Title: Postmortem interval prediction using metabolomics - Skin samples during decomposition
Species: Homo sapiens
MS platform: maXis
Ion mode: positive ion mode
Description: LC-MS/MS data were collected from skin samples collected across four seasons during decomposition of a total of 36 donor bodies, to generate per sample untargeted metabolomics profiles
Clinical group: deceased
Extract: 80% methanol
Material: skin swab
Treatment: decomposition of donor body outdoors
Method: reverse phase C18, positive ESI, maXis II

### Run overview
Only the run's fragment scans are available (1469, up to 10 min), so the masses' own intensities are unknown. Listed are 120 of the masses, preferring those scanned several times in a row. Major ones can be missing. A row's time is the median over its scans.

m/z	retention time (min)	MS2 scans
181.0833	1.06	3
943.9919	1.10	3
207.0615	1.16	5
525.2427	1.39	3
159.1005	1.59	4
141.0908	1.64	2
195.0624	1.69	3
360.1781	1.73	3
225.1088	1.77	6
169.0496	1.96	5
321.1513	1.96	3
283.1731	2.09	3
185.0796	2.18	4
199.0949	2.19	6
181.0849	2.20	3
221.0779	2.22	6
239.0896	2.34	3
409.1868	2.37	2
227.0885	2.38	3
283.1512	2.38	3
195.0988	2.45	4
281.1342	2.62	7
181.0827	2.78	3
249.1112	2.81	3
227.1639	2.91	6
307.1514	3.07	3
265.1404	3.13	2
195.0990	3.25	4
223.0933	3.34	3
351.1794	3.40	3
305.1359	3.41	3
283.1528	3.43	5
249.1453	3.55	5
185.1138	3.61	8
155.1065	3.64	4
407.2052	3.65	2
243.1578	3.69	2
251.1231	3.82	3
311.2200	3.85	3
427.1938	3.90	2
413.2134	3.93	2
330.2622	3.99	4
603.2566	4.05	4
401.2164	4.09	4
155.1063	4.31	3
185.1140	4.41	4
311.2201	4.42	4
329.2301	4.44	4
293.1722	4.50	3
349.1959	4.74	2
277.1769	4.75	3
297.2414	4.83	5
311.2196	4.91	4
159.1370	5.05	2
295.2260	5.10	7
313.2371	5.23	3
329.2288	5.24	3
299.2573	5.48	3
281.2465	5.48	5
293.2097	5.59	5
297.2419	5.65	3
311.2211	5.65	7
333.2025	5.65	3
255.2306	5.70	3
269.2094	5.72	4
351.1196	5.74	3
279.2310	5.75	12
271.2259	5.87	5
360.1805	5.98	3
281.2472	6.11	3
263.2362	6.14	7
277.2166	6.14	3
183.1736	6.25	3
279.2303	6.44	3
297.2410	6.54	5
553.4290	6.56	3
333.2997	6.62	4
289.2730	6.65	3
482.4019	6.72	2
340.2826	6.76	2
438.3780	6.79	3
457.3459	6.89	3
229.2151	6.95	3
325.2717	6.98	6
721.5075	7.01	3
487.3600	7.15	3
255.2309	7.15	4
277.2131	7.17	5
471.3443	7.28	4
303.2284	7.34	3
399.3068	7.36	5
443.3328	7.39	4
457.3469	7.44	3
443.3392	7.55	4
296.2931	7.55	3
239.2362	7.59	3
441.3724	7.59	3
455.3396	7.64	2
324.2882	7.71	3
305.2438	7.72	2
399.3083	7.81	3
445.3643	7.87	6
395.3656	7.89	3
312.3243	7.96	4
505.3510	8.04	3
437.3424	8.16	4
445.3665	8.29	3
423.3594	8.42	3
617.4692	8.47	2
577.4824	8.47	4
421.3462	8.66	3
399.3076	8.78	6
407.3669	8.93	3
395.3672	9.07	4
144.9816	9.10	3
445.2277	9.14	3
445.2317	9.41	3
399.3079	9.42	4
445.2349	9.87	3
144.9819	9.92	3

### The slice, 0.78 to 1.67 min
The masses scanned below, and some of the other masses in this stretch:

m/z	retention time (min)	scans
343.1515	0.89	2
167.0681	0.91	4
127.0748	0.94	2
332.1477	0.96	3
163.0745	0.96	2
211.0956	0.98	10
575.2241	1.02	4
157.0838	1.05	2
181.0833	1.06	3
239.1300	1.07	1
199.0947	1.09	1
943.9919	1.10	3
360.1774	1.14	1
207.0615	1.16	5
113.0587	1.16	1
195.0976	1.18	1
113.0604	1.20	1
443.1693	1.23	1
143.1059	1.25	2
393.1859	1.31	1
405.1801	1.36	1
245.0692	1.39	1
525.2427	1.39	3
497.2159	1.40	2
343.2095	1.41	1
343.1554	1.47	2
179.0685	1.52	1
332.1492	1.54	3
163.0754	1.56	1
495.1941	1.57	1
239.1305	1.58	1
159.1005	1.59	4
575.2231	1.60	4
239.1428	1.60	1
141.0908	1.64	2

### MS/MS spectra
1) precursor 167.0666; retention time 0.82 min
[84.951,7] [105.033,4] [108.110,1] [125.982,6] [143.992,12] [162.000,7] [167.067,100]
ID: Best ion formula, uncertain: C5H7N6O+. This scan alone may not settle the call.

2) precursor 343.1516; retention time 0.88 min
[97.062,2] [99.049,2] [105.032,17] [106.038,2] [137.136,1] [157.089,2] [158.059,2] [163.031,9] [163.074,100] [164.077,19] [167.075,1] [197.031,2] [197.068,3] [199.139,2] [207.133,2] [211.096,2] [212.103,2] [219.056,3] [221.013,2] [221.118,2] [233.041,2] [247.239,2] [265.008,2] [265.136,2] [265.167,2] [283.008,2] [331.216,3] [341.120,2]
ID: Likely Di(propylene glycol) dibenzoate, CC(COCC(C)OC(=O)c1ccccc1)OC(=O)c1ccccc1 (C20H22O5, [M+H]+). This scan alone may not settle the call.
Fragment ions: m/z 105.032 C7H5O+ benzoyl | m/z 163.074 C10H11O2+ (piece *CC(C)OC(=O)c1ccccc1)
Candidates for C20H22O5 [M+H]+, with the chance of each: 0.79 Di(propylene glycol) dibenzoate, CC(COCC(C)OC(=O)c1ccccc1)OC(=O)c1ccccc1 | 0.04 2-(2-benzoyloxypropoxy)propyl benzoate, CC(COC(=O)c1ccccc1)OCC(C)OC(=O)c1ccccc1 | 0.17 not listed

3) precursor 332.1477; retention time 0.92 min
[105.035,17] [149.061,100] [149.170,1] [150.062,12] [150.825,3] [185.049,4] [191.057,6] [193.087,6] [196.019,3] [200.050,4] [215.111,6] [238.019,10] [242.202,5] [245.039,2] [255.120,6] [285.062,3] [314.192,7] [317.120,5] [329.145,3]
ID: Likely Diethylene glycol dibenzoate, O=C(OCCOCCOC(=O)c1ccccc1)c1ccccc1 (C18H18O5, [M+NH4]+). This scan alone may not settle the call.
Fragment ions: m/z 105.035 C7H5O+ benzoyl | m/z 149.061 C9H9O2+ (piece *CCOC(=O)c1ccccc1) | m/z 193.087 C11H13O3+ (piece *CCOCCOC(=O)c1ccccc1)
Candidates for C18H18O5 [M+NH4]+, with the chance of each: 0.73 Diethylene glycol dibenzoate, O=C(OCCOCCOC(=O)c1ccccc1)c1ccccc1 | 0.27 not listed

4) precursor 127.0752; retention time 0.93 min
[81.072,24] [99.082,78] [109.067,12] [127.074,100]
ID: Likely formula C7H10O2 ([M+H]+, ion C7H11O2+). This scan alone may not settle the call.
Fragment ions: m/z 81.072 C6H9+ loss of CH2O2 | m/z 99.082 C6H11O+ loss of CO | m/z 127.074 precursor
Candidates for C7H10O2 [M+H]+, with the chance of each: 0.14 3-ethyl-4-methyl-3H-furan-2-one, CCC1C(=O)OC=C1C | 0.06 4-hydroxy-2,3-dimethylcyclopent-3-en-1-one, CC1=C(O)CC(=O)C1C | 0.05 3-Methyl-1,2-cyclohexanedione, CC1CCCC(=O)C1=O | 0.75 not listed

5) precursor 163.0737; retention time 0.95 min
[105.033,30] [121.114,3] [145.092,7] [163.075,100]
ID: Best ion formula, uncertain: C10H11O2+.
Fragment ions: m/z 105.033 C7H5O+ loss of C3H6O | m/z 163.075 precursor
Candidates for C10H10O2 [M+H]+, with the chance of each: 0.35 Allyl benzoate, C=CCOC(=O)c1ccccc1 | 0.65 not listed

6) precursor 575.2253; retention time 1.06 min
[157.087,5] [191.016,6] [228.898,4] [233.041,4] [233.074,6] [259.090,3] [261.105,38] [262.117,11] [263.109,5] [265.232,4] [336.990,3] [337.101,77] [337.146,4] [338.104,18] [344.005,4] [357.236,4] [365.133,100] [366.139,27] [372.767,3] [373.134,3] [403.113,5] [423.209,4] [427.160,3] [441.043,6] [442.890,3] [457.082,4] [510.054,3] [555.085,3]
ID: Likely formula C31H36O9 ([M+Na]+, ion C31H36NaO9+).
Fragment ions: m/z 157.087 C8H13O3+ | m/z 191.016 C4H8NaO7+ | m/z 337.101 C18H18NaO5+ | m/z 365.133 C20H22NaO5+ | m/z 403.113 C22H20NaO6+

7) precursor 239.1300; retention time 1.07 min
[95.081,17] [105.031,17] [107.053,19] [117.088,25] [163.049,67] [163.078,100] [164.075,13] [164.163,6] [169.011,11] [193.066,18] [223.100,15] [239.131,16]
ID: Best ion formula, uncertain: C13H19O4+. This scan alone may not settle the call. Some main peaks are unassigned, so the spectrum may be mixed.

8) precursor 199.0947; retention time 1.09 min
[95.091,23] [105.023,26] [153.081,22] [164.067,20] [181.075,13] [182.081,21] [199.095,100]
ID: Best ion formula, uncertain: C10H15O4+. This scan alone may not settle the call. Some main peaks are unassigned, so the spectrum may be mixed.

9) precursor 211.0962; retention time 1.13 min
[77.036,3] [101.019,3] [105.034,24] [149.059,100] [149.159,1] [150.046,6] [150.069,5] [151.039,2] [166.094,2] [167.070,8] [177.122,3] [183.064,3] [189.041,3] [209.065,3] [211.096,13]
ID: Likely 2-(2-Hydroxyethoxy)ethyl benzoate, O=C(OCCOCCO)c1ccccc1 (C11H14O4, [M+H]+). Likely class: Benzene and substituted derivatives.
Fragment ions: m/z 105.034 C7H5O+ benzoyl | m/z 149.059 C9H9O2+ (piece *CCOC(=O)c1ccccc1) | m/z 167.070 C9H11O3+ loss of C2H4O | m/z 211.096 precursor
Candidates for C11H14O4 [M+H]+, with the chance of each: 0.72 2-(2-Hydroxyethoxy)ethyl benzoate, O=C(OCCOCCO)c1ccccc1 | 0.28 not listed

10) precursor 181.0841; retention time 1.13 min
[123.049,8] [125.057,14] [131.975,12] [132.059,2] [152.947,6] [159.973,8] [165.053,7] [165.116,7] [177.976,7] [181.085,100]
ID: Best ion formula, uncertain: C10H13O3+. This scan alone may not settle the call.

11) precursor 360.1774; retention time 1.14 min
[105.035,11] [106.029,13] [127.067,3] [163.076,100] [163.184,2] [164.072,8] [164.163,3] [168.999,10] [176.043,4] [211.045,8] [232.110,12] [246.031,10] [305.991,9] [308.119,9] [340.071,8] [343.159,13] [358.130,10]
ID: [M+NH4]+ of C20H22O5; probably Di(propylene glycol) dibenzoate, CC(COCC(C)OC(=O)c1ccccc1)OC(=O)c1ccccc1 or a near isomer. Likely class: Benzene and substituted derivatives. This scan alone may not settle the call.
Fragment ions: m/z 105.035 C7H5O+ | m/z 163.076 C10H11O2+ | m/z 164.072 C9H10NO2+
Candidates for C20H22O5 [M+NH4]+, with the chance of each: 0.46 Di(propylene glycol) dibenzoate, CC(COCC(C)OC(=O)c1ccccc1)OC(=O)c1ccccc1 | 0.19 2-(2-benzoyloxypropoxy)propyl benzoate, CC(COC(=O)c1ccccc1)OCC(C)OC(=O)c1ccccc1 | 0.09 2-(1-benzoyloxypropan-2-yloxy)propyl benzoate, CC(COC(=O)c1ccccc1)OC(C)COC(=O)c1ccccc1 | 0.08 3-(3-benzoyloxypropoxy)propyl benzoate, O=C(OCCCOCCCOC(=O)c1ccccc1)c1ccccc1 | 0.18 not listed

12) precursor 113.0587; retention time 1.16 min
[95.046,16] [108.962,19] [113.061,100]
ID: Composition C6H9O2+; not identified further. This scan alone may not settle the call.

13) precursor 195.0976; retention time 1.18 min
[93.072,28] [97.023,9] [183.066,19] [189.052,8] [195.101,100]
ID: Best ion formula, uncertain: C9H16NaO3+. This scan alone may not settle the call.

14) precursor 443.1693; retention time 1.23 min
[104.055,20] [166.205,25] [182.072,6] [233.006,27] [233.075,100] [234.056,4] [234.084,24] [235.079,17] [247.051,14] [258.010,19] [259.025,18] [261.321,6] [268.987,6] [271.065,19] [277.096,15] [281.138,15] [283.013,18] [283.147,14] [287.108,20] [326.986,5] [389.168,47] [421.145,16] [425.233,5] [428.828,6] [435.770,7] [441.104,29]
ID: Composition C22H28NaO8+; not identified further. This scan alone may not settle the call. Some main peaks are unassigned, so the spectrum may be mixed.

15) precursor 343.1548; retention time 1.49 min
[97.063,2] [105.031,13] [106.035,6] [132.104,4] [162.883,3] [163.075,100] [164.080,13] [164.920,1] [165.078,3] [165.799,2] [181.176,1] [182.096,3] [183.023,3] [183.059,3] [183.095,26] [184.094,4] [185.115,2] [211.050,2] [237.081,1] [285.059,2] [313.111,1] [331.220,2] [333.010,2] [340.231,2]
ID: Likely Di(propylene glycol) dibenzoate, CC(COCC(C)OC(=O)c1ccccc1)OC(=O)c1ccccc1 (C20H22O5, [M+H]+). This scan alone may not settle the call.
Fragment ions: m/z 163.075 C10H11O2+ (piece *CC(C)OC(=O)c1ccccc1)
Candidates for C20H22O5 [M+H]+, with the chance of each: 0.74 Di(propylene glycol) dibenzoate, CC(COCC(C)OC(=O)c1ccccc1)OC(=O)c1ccccc1 | 0.26 not listed

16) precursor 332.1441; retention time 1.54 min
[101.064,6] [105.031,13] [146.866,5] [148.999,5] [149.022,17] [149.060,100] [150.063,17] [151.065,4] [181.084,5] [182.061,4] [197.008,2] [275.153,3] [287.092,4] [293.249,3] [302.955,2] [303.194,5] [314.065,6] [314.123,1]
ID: [M+NH4]+ of C18H18O5; a weak lead is Diethylene glycol dibenzoate, O=C(OCCOCCOC(=O)c1ccccc1)c1ccccc1 or something close to it.
Fragment ions: m/z 149.022 C8H5O3+ | m/z 149.060 C9H9O2+ | m/z 182.061 C12H8NO+
Candidates for C18H18O5 [M+NH4]+, with the chance of each: 0.27 Diethylene glycol dibenzoate, O=C(OCCOCCOC(=O)c1ccccc1)c1ccccc1 | 0.73 not listed

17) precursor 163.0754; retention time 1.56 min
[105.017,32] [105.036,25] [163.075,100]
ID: Composition C10H11O2+; not identified further. This scan alone may not settle the call.

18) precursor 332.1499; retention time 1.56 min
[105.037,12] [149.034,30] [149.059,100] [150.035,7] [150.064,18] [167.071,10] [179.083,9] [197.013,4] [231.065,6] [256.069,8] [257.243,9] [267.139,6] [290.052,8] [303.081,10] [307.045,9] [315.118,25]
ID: Best ion formula, uncertain: C18H22NO5+. This scan alone may not settle the call.
Fragment ions: m/z 149.059 C9H9O2+ | m/z 167.071 C9H11O3+ | m/z 231.065 C13H11O4+

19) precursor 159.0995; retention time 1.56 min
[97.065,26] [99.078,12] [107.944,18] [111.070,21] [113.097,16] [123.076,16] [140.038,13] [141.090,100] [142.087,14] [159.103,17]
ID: Likely formula C8H14O3 ([M+H]+, ion C8H15O3+). This scan alone may not settle the call.
Fragment ions: m/z 97.065 C6H9O+ loss of C2H6O2 | m/z 113.097 C7H13O+ loss of CH2O2 | m/z 141.090 C8H13O2+ loss of H2O | m/z 159.103 precursor

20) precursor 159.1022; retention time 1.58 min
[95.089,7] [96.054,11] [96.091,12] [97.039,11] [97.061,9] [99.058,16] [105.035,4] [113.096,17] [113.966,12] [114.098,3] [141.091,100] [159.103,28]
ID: Likely formula C8H14O3 ([M+H]+, ion C8H15O3+). This scan alone may not settle the call.
Fragment ions: m/z 113.096 C7H13O+ loss of CH2O2 | m/z 141.091 C8H13O2+ loss of H2O | m/z 159.103 precursor

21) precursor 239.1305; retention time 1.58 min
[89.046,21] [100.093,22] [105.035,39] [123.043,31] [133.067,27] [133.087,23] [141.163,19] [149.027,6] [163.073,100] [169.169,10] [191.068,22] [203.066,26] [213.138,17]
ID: Fragments with one fitting formula: 141.163 C10H21+. Formula: undetermined. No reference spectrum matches.

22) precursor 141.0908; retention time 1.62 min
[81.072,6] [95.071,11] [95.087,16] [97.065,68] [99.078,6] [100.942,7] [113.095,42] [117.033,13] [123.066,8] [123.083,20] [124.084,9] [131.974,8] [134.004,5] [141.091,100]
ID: Composition C8H13O2+; not identified further. This scan alone may not settle the call.
Fragment ions: m/z 81.072 C6H9+ loss of C2H4O2 | m/z 95.087 C7H11+ loss of CH2O2 | m/z 97.065 C6H9O+ loss of C2H4O | m/z 113.095 C7H13O+ loss of CO | m/z 141.091 precursor

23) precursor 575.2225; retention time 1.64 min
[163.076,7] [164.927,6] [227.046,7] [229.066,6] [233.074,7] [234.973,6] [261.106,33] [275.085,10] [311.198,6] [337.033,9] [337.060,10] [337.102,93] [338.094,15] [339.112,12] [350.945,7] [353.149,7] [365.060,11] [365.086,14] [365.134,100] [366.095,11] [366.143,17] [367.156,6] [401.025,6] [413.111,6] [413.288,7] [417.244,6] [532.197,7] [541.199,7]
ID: Likely formula C31H36O9 ([M+Na]+, ion C31H36NaO9+). This scan alone may not settle the call.
Fragment ions: m/z 163.076 C10H11O2+ | m/z 227.046 C15H8NaO+ | m/z 337.102 C18H18NaO5+ | m/z 353.149 C23H22NaO2+ | m/z 365.060 C18H14NaO7+ | m/z 365.134 C20H22NaO5+ | m/z 367.156 C22H23O5+

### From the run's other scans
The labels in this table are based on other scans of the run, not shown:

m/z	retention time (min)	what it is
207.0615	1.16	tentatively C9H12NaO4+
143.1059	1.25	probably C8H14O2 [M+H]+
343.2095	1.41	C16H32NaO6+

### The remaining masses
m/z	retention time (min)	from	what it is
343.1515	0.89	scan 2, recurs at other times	likely Di(propylene glycol) dibenzoate, C20H22O5 [M+H]+, usually a lab contaminant (perhaps background, or a peak's tail)
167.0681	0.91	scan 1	tentatively C5H7N6O+
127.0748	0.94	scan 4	probably C7H10O2 [M+H]+
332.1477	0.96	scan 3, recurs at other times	likely Diethylene glycol dibenzoate, C18H18O5 [M+NH4]+, usually a lab contaminant (perhaps background, or a peak's tail)
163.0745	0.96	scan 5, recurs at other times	tentatively C10H11O2+ (perhaps background, or a peak's tail)
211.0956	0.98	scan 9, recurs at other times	likely 2-(2-Hydroxyethoxy)ethyl benzoate, C11H14O4 [M+H]+, usually a lab contaminant (perhaps background, or a peak's tail)
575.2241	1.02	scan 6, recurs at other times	probably C31H36O9 [M+Na]+ (perhaps background, or a peak's tail)
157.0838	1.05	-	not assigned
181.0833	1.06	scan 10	tentatively C10H13O3+
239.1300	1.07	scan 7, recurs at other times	tentatively C13H19O4+ (the spectrum may be mixed) (perhaps background, or a peak's tail)
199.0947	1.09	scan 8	tentatively C10H15O4+ (the spectrum may be mixed)
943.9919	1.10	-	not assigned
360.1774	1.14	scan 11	likely Di(propylene glycol) dibenzoate or an isomer, C20H22O5 [M+NH4]+, usually a lab contaminant
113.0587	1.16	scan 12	probably C6H9O2+
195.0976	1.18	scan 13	tentatively C9H16NaO3+
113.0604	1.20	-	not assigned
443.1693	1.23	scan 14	probably C22H28NaO8+ (the spectrum may be mixed)
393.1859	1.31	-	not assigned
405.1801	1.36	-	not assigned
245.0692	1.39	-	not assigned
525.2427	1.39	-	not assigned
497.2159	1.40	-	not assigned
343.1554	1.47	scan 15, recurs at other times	likely Di(propylene glycol) dibenzoate, C20H22O5 [M+H]+, usually a lab contaminant (perhaps background, or a peak's tail)
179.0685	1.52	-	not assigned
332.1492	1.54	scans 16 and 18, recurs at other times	tentatively Diethylene glycol dibenzoate or an isomer, C18H18O5 [M+NH4]+, usually a lab contaminant (perhaps background, or a peak's tail)
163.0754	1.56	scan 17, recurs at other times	probably C10H11O2+ (perhaps background, or a peak's tail)
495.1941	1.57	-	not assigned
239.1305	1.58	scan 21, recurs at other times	not assigned (perhaps background, or a peak's tail)
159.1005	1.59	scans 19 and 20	probably C8H14O3 [M+H]+
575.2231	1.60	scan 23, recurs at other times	probably C31H36O9 [M+Na]+ (perhaps background, or a peak's tail)
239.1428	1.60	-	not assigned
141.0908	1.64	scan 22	probably C8H13O2+